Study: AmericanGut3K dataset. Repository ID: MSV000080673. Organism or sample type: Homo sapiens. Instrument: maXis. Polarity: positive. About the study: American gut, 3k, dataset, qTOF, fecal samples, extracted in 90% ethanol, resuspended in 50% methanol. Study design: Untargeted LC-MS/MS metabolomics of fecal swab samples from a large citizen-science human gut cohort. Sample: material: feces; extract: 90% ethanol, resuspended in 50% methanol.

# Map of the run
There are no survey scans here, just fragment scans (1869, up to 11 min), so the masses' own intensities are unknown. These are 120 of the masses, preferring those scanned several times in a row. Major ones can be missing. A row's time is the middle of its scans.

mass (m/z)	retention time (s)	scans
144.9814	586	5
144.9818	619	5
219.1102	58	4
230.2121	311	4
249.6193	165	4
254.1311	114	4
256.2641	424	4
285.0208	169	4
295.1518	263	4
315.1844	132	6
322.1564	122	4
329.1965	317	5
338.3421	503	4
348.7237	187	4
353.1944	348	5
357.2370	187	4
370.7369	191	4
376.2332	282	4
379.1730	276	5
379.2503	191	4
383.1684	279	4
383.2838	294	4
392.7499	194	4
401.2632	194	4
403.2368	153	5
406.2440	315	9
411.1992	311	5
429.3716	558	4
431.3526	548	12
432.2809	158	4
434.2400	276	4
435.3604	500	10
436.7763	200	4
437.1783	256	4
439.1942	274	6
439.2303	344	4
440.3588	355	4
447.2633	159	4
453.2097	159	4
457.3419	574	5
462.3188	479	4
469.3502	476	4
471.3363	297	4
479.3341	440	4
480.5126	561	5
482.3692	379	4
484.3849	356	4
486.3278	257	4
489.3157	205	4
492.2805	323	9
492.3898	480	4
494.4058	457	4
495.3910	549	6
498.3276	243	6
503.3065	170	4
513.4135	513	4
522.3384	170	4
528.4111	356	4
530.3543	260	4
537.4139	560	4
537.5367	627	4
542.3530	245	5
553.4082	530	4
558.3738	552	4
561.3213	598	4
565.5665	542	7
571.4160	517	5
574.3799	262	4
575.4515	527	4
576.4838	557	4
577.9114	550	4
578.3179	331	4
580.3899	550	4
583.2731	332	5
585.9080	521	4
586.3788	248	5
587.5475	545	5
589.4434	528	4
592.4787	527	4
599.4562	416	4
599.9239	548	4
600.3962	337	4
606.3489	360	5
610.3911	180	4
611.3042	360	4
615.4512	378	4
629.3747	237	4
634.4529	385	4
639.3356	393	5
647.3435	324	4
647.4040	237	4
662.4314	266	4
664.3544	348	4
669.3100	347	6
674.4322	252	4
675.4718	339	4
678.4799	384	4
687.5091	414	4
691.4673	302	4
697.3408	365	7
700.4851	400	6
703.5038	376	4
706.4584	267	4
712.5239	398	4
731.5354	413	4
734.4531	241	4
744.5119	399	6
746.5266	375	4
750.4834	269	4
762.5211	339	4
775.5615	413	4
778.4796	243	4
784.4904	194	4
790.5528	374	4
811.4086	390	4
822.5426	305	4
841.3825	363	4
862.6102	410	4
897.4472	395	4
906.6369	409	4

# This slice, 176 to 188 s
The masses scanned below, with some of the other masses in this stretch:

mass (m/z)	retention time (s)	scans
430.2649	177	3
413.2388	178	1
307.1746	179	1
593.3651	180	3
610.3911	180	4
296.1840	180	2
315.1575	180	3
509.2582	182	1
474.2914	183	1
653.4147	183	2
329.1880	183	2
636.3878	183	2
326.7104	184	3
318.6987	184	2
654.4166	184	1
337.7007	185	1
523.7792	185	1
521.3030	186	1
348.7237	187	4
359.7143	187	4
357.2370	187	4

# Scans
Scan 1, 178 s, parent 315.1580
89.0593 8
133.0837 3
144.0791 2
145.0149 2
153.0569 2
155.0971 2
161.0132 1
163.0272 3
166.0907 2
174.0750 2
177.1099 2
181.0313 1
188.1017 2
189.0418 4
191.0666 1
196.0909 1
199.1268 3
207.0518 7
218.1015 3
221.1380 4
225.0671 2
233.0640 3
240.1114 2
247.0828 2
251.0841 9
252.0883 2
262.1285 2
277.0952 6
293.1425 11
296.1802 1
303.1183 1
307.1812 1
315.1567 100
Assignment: Ion formula probably C19H23O4+. This scan alone may not settle the call.

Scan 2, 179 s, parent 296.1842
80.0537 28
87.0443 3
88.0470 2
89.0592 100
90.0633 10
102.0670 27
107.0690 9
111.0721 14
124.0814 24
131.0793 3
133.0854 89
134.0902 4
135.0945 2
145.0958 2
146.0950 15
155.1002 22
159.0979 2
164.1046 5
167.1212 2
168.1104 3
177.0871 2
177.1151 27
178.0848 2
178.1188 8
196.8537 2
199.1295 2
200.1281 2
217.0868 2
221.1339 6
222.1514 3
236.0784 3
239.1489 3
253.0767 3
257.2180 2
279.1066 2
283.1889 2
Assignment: Ion formula probably C16H26NO4+. This scan alone may not settle the call.

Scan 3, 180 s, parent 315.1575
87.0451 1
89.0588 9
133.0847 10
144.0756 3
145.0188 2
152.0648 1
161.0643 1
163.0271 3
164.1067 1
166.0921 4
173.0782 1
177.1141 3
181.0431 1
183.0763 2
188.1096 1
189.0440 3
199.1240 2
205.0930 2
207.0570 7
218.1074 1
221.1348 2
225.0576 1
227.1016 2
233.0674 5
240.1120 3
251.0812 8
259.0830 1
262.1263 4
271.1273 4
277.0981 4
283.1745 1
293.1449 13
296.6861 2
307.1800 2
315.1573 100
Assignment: Ion formula probably C19H23O4+. This scan alone may not settle the call.

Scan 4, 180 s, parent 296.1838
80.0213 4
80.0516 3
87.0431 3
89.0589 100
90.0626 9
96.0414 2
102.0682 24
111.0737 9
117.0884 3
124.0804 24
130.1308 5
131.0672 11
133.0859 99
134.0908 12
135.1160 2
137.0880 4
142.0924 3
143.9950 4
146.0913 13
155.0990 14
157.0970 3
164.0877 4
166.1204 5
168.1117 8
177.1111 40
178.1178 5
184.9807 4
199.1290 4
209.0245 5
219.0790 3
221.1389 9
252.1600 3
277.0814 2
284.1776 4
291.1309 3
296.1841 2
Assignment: Ion formula probably C16H26NO4+. This scan alone may not settle the call.

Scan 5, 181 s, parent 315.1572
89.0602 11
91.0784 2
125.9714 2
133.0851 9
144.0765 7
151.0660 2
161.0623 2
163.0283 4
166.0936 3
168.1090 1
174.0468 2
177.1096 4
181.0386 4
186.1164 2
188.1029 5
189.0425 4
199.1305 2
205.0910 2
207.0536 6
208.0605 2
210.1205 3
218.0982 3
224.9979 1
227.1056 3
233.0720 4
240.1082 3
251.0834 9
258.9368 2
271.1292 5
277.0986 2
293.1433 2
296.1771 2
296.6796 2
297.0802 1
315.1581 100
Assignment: Ion formula probably C19H23O4+. This scan alone may not settle the call.

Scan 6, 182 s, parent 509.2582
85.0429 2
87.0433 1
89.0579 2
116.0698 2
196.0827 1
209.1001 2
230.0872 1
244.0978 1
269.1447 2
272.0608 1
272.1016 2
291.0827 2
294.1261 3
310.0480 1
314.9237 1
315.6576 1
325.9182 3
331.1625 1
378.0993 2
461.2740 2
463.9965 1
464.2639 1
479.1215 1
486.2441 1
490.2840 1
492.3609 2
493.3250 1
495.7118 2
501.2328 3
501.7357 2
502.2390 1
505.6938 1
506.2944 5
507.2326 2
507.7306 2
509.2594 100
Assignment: Ion formula probably C21H42NaO12+. This ion alone may not settle the call.

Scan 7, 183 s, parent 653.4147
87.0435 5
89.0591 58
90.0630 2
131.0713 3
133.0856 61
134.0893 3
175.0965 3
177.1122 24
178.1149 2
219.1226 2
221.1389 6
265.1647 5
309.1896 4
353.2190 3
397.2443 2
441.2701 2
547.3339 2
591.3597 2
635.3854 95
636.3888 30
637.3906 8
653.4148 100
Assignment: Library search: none. No confident formula. By mass alone: 89.0591 C4H9O2+, 87.0435 C4H7O2+. Commonly read as 89.0591 (polyethylene glycol unit), though other structures fit.

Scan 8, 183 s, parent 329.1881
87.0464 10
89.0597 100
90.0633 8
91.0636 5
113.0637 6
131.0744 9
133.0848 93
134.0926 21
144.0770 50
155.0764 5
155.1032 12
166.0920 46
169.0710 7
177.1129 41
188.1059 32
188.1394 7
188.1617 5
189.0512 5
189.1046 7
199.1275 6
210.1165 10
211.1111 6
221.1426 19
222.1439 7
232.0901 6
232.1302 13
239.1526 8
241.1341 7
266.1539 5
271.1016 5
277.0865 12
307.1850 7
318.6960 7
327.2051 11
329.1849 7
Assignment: Ion formula probably C19H25N2O3+. This scan alone may not settle the call.

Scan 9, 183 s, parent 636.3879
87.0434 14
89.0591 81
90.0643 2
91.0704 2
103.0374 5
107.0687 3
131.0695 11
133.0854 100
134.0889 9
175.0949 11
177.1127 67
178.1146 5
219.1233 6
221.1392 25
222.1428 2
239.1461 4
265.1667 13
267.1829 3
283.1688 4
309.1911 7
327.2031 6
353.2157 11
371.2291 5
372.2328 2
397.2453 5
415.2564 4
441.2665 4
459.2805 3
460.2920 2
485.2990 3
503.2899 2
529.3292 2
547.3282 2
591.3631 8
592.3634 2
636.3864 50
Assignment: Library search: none. No confident formula. By mass alone: 89.0591 C4H9O2+, 87.0434 C4H7O2+. Commonly read as 89.0591 (polyethylene glycol unit), though other structures fit.

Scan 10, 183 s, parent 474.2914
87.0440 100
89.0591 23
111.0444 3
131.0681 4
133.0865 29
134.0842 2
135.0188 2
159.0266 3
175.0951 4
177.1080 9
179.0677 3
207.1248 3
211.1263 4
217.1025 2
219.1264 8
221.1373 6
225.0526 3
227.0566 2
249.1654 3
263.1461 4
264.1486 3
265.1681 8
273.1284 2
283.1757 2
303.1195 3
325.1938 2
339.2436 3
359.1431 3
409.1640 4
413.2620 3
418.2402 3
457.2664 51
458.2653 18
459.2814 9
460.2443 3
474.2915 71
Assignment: Ion formula probably C20H44NO11+. This ion alone may not settle the call.

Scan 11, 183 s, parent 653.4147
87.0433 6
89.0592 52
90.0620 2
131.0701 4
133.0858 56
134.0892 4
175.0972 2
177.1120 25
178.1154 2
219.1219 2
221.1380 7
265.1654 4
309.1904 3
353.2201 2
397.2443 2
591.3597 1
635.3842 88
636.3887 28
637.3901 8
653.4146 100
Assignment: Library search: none. No confident formula. By mass alone: 89.0592 C4H9O2+, 87.0433 C4H7O2+. Commonly read as 89.0592 (polyethylene glycol unit), though other structures fit.

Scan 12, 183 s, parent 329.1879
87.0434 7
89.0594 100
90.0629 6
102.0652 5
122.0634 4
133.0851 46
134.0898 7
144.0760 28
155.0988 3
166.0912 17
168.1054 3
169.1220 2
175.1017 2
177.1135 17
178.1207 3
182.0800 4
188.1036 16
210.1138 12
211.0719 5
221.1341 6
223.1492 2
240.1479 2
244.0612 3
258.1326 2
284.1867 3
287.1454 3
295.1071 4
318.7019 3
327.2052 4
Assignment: Ion formula probably C19H25N2O3+. This scan alone may not settle the call.

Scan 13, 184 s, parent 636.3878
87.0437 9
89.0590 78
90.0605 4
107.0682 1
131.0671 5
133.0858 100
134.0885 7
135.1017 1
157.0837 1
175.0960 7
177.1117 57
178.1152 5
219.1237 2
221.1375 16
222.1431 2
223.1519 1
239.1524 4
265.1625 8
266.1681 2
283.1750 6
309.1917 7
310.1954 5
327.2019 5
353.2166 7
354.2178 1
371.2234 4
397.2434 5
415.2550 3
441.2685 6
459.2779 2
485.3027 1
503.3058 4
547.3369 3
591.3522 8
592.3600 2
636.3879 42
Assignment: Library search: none. No confident formula. By mass alone: 89.0590 C4H9O2+, 87.0437 C4H7O2+. Commonly read as 89.0590 (polyethylene glycol unit), though other structures fit.

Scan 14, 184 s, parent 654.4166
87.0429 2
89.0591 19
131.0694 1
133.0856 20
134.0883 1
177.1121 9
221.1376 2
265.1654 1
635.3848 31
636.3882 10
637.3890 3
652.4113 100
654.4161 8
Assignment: [M+NH4]+ of C28H58O15; best candidate, uncertain: HO-PEG14-OH, OCCOCCOCCOCCOCCOCCOCCOCCOCCOCCOCCOCCOCCOCCO. The selected precursor is its M+2 isotope peak.

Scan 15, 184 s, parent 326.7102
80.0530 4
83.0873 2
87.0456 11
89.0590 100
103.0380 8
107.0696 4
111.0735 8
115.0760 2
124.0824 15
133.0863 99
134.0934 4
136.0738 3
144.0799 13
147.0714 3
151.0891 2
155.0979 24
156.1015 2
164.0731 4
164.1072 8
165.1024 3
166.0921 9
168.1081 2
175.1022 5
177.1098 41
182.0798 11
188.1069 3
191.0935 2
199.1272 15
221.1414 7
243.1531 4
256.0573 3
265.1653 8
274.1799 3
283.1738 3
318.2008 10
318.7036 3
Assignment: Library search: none. No confident formula. By mass alone: 103.0380 C4H7O3+, 89.0590 C4H9O2+. Commonly read as 89.0590 (polyethylene glycol unit), though other structures fit.

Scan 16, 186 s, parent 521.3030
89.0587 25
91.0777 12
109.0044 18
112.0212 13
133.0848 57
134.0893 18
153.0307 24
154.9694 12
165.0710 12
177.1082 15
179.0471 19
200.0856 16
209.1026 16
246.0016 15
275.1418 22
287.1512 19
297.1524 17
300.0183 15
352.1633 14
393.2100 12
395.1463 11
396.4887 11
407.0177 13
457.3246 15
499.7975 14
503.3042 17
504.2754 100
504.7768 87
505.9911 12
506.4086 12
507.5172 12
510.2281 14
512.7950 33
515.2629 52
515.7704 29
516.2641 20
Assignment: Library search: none. No confident formula. Losses from the precursor: NH3 to 504.2754. By mass alone: 89.0587 C4H9O2+. Commonly read as 89.0587 (polyethylene glycol unit), though other structures fit.

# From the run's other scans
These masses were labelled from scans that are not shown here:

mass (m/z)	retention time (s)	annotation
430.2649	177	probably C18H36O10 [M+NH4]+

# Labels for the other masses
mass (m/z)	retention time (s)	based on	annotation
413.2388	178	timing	probably [M+H]+ of the molecule that gives 430.2649 (C18H36O10)
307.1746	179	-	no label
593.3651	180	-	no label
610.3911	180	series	likely a PEG-type polymer or detergent, one of a series with steps of C2H4O
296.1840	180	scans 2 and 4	tentatively C16H26NO4+
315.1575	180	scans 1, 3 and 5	tentatively C19H23O4+
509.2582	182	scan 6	tentatively C21H42NaO12+
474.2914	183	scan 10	tentatively C20H44NO11+
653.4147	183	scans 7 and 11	no label
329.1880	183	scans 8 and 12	tentatively C19H25N2O3+
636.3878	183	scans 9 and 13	no label
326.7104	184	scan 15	no label
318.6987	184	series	likely a PEG-type polymer or detergent, one of a series with steps of C2H4O
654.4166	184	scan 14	perhaps an isotope peak of C28H62NO15+, in a PEG-type series, so probably a contaminant
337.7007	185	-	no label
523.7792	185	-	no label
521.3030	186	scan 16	no label
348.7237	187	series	likely a PEG-type polymer or detergent, one of a series with steps of C2H4O
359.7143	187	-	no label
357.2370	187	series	likely a PEG-type polymer or detergent, one of a series with steps of C2H4O

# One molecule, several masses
- At 177 s, 2 masses probably come from one molecule, C18H36O10: 430.2649 [M+NH4]+ and 413.2388 [M+H]+.